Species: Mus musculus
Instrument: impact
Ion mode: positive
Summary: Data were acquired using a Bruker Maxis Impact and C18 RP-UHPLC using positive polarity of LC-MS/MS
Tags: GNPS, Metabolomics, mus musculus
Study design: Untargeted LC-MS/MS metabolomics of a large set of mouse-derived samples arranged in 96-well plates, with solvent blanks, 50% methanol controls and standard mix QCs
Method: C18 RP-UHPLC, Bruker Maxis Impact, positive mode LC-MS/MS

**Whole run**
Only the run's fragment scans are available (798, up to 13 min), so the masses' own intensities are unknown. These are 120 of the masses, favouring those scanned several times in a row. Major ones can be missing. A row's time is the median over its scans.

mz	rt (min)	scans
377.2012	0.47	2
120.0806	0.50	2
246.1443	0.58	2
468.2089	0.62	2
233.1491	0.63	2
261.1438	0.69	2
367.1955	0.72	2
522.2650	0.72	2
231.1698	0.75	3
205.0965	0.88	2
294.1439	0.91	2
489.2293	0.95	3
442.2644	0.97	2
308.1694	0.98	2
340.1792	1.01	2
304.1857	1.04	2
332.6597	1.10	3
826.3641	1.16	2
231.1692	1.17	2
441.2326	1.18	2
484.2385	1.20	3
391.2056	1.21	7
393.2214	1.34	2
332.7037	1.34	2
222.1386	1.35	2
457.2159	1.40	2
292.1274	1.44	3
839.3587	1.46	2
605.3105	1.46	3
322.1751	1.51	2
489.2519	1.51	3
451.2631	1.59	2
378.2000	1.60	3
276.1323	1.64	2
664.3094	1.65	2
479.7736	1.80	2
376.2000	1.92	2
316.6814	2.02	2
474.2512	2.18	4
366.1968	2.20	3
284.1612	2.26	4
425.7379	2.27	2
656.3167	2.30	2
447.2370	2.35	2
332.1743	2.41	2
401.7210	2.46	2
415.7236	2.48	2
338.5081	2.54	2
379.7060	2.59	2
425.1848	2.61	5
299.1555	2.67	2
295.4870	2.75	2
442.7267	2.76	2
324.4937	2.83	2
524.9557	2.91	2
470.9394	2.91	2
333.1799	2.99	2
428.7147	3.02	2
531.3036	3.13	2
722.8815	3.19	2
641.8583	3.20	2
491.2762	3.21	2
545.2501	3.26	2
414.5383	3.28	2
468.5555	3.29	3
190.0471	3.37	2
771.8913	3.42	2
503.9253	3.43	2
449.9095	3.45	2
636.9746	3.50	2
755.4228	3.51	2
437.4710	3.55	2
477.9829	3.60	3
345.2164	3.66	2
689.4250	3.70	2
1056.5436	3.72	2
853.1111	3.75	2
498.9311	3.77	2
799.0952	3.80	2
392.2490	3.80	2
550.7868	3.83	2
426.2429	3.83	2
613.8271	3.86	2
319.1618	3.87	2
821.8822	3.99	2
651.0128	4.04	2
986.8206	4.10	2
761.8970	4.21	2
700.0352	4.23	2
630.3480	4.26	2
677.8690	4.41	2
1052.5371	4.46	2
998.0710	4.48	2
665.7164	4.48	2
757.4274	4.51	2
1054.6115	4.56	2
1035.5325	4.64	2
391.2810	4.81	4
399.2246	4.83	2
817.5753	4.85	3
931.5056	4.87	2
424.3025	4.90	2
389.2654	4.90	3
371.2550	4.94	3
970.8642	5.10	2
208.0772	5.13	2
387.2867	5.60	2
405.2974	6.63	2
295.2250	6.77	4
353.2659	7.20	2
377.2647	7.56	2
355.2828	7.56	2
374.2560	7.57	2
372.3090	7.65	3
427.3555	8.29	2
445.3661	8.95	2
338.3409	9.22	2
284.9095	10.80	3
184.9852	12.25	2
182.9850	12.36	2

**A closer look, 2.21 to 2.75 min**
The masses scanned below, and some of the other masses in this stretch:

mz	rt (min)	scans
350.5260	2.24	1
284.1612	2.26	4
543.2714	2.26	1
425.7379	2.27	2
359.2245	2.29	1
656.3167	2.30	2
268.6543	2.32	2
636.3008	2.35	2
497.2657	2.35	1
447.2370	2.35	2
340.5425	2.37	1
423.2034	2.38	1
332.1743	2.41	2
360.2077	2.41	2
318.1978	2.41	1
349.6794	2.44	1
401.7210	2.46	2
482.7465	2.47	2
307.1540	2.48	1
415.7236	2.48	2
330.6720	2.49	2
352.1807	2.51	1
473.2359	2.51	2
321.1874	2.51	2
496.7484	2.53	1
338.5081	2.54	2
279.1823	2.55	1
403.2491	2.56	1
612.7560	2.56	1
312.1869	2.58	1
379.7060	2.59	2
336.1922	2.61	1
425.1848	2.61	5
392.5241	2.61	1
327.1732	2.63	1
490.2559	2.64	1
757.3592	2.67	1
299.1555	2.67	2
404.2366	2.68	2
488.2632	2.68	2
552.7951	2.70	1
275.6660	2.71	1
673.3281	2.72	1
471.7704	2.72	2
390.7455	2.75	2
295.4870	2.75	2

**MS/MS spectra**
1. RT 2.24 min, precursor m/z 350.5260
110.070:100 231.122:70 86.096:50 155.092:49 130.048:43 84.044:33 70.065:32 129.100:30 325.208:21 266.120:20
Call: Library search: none. No formula scored well. Low-mass fragments fit 86.096 C5H12N+, 84.044 C4H6NO+, 70.065 C4H8N+.

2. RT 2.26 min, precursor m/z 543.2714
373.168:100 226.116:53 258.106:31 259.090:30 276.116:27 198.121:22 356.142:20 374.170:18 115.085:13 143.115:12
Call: C23H39N6O9+; most likely C23H38N6O9 as [M+H]+. No structure assigned.
Peaks: 258.106 C10H16N3O5+; 115.085 C5H11N2O+

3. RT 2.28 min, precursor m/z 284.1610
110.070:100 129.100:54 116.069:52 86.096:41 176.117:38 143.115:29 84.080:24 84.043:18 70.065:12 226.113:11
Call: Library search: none. No formula scored well. Low-mass fragments fit 116.069 C5H10NO2+, 86.096 C5H12N+, 84.080 C5H10N+, 70.065 C4H8N+.

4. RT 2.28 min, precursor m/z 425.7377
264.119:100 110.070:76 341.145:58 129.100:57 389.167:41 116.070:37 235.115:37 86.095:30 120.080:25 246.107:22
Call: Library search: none. No formula scored well. Low-mass fragments fit 120.080 C8H10N+, 116.070 C5H10NO2+, 86.095 C5H12N+.

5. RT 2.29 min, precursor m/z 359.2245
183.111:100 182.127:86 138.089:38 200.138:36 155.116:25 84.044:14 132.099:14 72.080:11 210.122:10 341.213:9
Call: [M+H]+ of C16H30N4O5; a weak lead is Gln-Val-Leu, CC(C)CC(NC(=O)C(NC(=O)C(N)CCC(N)=O)C(C)C)C(=O)O or something close to it. Likely class: Carboxylic acids and derivatives.
Peaks: 341.213 C16H29N4O4+ loss of H2O; 210.122 C10H16N3O2+; 200.138 C9H18N3O2+; 183.111 C9H15N2O2+; 182.127 C9H16N3O+; 155.116 C8H15N2O+; 84.044 C4H6NO+; 72.080 C4H10N+
Candidates for C16H30N4O5 [M+H]+, with the chance of each: Gln-Val-Leu, CC(C)CC(NC(=O)C(NC(=O)C(N)CCC(N)=O)C(C)C)C(=O)O 0.37; Gln-Val-Ile, CCC(C)C(NC(=O)C(NC(=O)C(N)CCC(N)=O)C(C)C)C(=O)O 0.11; something else 0.52

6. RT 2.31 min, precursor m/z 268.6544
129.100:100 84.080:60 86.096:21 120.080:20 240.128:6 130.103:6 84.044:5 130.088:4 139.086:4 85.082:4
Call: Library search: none. No formula scored well.

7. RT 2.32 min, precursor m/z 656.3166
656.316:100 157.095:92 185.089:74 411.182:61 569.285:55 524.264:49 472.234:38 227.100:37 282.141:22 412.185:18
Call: [M+H]+ of C28H45N7O11; a weak lead is CCC(C)C(NC(=O)C(CCC(=O)O)NC(=O)C1CCCN1C(=O)C1CCCN1C(=O)C(N)CO)C(=O)NC(CC(N)=O)C(=O)O or something close to it. Likely class: Polypeptides.
Peaks: 656.316 C28H46N7O11+ (precursor); 569.285 C25H41N6O9+ loss of C3H5NO2
Candidates for C28H45N7O11 [M+H]+, with the chance of each: CCC(C)C(NC(=O)C(CCC(=O)O)NC(=O)C1CCCN1C(=O)C1CCCN1C(=O)C(N)CO)C(=O)NC(CC(N)=O)C(=O)O 0.28; something else 0.72

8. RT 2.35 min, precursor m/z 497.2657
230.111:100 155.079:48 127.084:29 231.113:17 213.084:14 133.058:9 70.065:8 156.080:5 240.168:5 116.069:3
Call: [M+H]+ of C22H36N6O7; a weak lead is CCC(C)C(NC(=O)C1CCCN1C(=O)CN)C(=O)N1CCCC1C(=O)NC(CC(N)=O)C(=O)O or something close to it. Likely class: Polypeptides.
Peaks: 70.065 C4H8N+

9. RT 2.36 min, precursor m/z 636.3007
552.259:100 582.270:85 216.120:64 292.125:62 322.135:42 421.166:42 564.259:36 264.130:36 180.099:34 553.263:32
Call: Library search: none. Tentative formulas, best first: C38H42N3O6+ 0.09. Losses from the precursor: 3 H2O to 582.270.

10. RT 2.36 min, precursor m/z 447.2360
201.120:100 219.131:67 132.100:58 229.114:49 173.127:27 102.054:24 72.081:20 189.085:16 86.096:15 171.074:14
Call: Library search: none. No formula scored well. Low-mass fragments fit 102.054 C4H8NO2+, 86.096 C5H12N+, 72.081 C4H10N+.

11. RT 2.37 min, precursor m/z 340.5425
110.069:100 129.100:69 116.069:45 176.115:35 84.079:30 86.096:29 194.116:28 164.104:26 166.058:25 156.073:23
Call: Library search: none. No formula scored well. Low-mass fragments fit 116.069 C5H10NO2+, 86.096 C5H12N+, 84.079 C5H10N+.

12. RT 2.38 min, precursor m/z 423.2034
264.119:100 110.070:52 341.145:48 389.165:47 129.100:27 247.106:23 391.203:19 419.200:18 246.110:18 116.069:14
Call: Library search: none. No formula scored well. Low-mass fragments fit 116.069 C5H10NO2+.

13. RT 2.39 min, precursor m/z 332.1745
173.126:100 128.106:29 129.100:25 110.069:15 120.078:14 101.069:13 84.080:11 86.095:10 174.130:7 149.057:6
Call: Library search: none. No formula scored well. Low-mass fragments fit 101.069 C4H9N2O+, 86.095 C5H12N+, 84.080 C5H10N+.

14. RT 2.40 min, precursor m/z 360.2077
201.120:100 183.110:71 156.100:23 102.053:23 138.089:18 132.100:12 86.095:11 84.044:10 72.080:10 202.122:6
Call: Ion formula C16H30N3O6+; adduct and structure open.
Peaks: 183.110 C9H15N2O2+; 156.100 C8H14NO2+; 138.089 C8H12NO+; 132.100 C6H14NO2+; 102.053 C4H8NO2+; 86.095 C5H12N+; 84.044 C4H6NO+; 72.080 C4H10N+

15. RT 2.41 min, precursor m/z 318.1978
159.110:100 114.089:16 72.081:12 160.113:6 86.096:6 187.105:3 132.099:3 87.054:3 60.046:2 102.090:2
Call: C14H28N3O5+; most likely C14H27N3O5 as [M+H]+. No structure assigned. Likely class: Carboxylic acids and derivatives.
Peaks: 159.110 C7H15N2O2+; 114.089 C6H12NO+; 86.096 C5H12N+; 72.081 C4H10N+
Candidates for C14H27N3O5 [M+H]+, with the chance of each: Ser-Val-Leu, CC(C)CC(NC(=O)C(NC(=O)C(N)CO)C(C)C)C(=O)O 0.08; Ser-Val-Ile, CCC(C)C(NC(=O)C(NC(=O)C(N)CO)C(C)C)C(=O)O 0.05; something else 0.87

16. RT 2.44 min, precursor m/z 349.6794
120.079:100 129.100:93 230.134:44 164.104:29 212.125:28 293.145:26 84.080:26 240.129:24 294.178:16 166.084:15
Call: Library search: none. No formula scored well. Low-mass fragments fit 84.080 C5H10N+.

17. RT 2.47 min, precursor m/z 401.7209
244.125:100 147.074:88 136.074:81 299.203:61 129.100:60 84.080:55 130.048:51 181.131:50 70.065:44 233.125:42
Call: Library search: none. No formula scored well. Low-mass fragments fit 147.074 C5H11N2O3+, 84.080 C5H10N+, 70.065 C4H8N+.

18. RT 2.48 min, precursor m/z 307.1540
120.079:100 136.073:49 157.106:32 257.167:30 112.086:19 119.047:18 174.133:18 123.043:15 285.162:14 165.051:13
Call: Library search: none. No formula scored well.

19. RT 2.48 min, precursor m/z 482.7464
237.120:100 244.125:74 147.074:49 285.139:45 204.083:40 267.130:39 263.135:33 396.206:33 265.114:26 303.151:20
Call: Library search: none. No formula scored well.

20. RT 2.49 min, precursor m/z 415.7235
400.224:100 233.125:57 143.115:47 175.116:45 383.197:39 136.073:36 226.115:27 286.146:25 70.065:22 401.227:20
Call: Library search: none. No formula scored well. Low-mass fragments fit 70.065 C4H8N+.

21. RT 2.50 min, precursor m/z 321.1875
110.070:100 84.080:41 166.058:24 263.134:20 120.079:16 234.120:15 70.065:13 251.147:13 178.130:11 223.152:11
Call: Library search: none. No formula scored well. Low-mass fragments fit 84.080 C5H10N+, 70.065 C4H8N+.

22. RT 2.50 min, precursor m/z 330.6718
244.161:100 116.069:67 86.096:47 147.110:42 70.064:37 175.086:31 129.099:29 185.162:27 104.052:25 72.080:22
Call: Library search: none. No formula scored well. Low-mass fragments fit 116.069 C5H10NO2+, 86.096 C5H12N+, 72.080 C4H10N+, 70.064 C4H8N+.

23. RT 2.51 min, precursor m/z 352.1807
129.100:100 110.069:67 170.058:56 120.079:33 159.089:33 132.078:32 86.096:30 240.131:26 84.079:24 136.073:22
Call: C17H26N3O5+; most likely C17H25N3O5 as [M+H]+. No structure assigned. This scan alone may not settle the call.
Peaks: 240.131 C11H18N3O3+; 170.058 C11H8NO+; 136.073 C8H10NO+; 129.100 C6H13N2O+; 120.079 C8H10N+; 110.069 C5H8N3+; 86.096 C5H12N+; 84.079 C5H10N+
Candidates for C17H25N3O5 [M+H]+, with the chance of each: Leu-Gly-Tyr, CC(C)CC(N)C(=O)NCC(=O)NC(Cc1ccc(O)cc1)C(=O)O 0.41; Ile-Gly-Tyr, CCC(C)C(N)C(=O)NCC(=O)NC(Cc1ccc(O)cc1)C(=O)O 0.06; Gly-Leu-Tyr, CC(C)CC(NC(=O)CN)C(=O)NC(Cc1ccc(O)cc1)C(=O)O 0.04; something else 0.49

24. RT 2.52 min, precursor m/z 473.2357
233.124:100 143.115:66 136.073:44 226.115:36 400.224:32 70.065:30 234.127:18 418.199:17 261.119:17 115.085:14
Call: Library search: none. No formula scored well. Low-mass fragments fit 115.085 C5H11N2O+, 70.065 C4H8N+.

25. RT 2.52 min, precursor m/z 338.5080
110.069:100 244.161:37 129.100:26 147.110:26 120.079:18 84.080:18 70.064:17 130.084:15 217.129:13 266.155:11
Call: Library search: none. No formula scored well. Low-mass fragments fit 84.080 C5H10N+, 70.064 C4H8N+.

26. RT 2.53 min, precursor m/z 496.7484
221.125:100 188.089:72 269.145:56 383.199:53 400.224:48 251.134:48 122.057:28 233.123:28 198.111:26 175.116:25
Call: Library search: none. No formula scored well.

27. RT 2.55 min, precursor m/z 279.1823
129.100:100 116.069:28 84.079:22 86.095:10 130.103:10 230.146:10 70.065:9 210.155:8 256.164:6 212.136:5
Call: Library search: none. No formula scored well. Low-mass fragments fit 116.069 C5H10NO2+, 86.095 C5H12N+, 84.079 C5H10N+, 70.065 C4H8N+.

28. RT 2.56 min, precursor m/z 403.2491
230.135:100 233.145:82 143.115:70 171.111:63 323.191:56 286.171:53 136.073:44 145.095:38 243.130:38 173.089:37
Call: C18H35N4O6+; most likely C18H34N4O6 as [M+H]+. No structure assigned. This scan alone may not settle the call.
Peaks: 323.191 C12H27N4O6+ loss of C6H8; 243.130 C6H19N4O6+; 171.111 C8H15N2O2+; 145.095 C6H13N2O2+

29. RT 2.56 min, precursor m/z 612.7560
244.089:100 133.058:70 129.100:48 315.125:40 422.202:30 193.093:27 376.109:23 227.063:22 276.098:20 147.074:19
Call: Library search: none. No formula scored well. Low-mass fragments fit 147.074 C5H11N2O3+.

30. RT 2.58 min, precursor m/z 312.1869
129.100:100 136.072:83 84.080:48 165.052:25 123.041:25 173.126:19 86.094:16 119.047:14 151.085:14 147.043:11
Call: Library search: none. No formula scored well. Low-mass fragments fit 86.094 C5H12N+, 84.080 C5H10N+.

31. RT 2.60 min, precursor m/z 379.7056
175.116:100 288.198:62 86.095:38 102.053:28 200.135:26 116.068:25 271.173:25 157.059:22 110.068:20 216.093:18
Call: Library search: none. No formula scored well. Low-mass fragments fit 102.053 C4H8NO2+, 86.095 C5H12N+.

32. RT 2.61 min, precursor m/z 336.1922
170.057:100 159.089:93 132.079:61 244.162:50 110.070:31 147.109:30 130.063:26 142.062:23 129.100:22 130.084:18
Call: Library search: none. No formula scored well.

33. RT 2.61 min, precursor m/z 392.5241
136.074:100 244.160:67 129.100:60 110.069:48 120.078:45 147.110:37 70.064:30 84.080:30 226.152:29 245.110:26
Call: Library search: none. No formula scored well. Low-mass fragments fit 84.080 C5H10N+, 70.064 C4H8N+.

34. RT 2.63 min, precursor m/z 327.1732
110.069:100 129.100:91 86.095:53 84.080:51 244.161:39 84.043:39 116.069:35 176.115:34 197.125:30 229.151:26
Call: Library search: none. No formula scored well. Low-mass fragments fit 116.069 C5H10NO2+, 86.095 C5H12N+, 84.080 C5H10N+.

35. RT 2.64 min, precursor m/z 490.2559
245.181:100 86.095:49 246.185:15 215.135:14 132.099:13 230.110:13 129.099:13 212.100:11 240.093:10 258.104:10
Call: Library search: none. No formula scored well. Low-mass fragments fit 86.095 C5H12N+.

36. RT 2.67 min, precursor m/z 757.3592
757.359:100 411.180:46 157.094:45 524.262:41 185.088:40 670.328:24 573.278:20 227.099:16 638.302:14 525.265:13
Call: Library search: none. No formula scored well.

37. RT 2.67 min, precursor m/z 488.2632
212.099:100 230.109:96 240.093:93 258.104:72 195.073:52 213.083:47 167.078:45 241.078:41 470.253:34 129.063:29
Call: C21H38N5O8+; most likely C21H37N5O8 as [M+H]+. No structure assigned.
Peaks: 258.104 C5H16N5O7+; 240.093 C5H14N5O6+
Candidates for C21H37N5O8 [M+H]+, with the chance of each: CC(C)CC(NC(=O)C(NC(=O)C(CCC(=O)O)NC(=O)C(N)CCC(N)=O)C(C)C)C(=O)O (in silico) 0.08; CCC(C)C(NC(=O)C(NC(=O)C(CCC(=O)O)NC(=O)C(N)CCC(N)=O)C(C)C)C(=O)O (in silico) 0.05; something else 0.87

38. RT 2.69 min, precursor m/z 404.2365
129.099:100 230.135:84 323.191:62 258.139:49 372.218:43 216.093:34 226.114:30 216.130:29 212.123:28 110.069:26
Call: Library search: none. No formula scored well.

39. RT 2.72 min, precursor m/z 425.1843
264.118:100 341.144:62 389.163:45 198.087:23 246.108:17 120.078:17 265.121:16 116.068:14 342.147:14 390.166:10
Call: Best ion formula, uncertain: C20H29N2O8+.
Peaks: 116.068 C5H10NO2+
Candidates for C20H28N2O8 [M+H]+, with the chance of each: O=C(CNC(Cc1ccccc1)C(=O)N1CCCC1C(=O)O)C(O)C(O)C(O)CO (in silico) 0.17; something else 0.83

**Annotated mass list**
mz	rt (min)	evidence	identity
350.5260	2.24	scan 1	not assigned
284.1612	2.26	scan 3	not assigned
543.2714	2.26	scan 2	probably C23H38N6O9 [M+H]+
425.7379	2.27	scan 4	not assigned
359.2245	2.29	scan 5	tentatively Gln-Val-Leu or an isomer, C16H30N4O5 [M+H]+
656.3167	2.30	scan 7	tentatively CCC(C)C(NC(=O)C(CCC(=O)O)NC(=O)C1CCCN1C(=O)C1CCCN1C(=O)C(N)CO)C(=O)NC(CC(N)=O)C(=O)O or an isomer, C28H45N7O11 [M+H]+
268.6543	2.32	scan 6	not assigned
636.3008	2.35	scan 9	not assigned
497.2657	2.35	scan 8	tentatively CCC(C)C(NC(=O)C1CCCN1C(=O)CN)C(=O)N1CCCC1C(=O)NC(CC(N)=O)C(=O)O or an isomer, C22H36N6O7 [M+H]+
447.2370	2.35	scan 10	not assigned
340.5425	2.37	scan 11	not assigned
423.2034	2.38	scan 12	not assigned
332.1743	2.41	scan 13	not assigned
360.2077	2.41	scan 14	C16H30N3O6+
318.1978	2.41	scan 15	probably C14H27N3O5 [M+H]+
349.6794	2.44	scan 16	not assigned
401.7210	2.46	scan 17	not assigned
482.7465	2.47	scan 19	not assigned
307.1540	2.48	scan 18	not assigned
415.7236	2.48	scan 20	not assigned
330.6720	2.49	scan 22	not assigned
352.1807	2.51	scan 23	probably C17H25N3O5 [M+H]+
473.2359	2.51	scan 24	not assigned
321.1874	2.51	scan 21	not assigned
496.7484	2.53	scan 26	not assigned
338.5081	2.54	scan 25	not assigned
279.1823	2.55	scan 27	not assigned
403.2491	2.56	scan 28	probably C18H34N4O6 [M+H]+
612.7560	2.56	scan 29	not assigned
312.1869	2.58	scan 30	not assigned
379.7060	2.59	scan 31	not assigned
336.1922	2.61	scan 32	not assigned
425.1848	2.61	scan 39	tentatively C20H29N2O8+
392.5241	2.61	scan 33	not assigned
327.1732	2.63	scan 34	not assigned
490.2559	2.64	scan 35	not assigned
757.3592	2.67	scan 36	not assigned
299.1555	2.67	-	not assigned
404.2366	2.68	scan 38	not assigned
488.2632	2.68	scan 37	probably C21H37N5O8 [M+H]+
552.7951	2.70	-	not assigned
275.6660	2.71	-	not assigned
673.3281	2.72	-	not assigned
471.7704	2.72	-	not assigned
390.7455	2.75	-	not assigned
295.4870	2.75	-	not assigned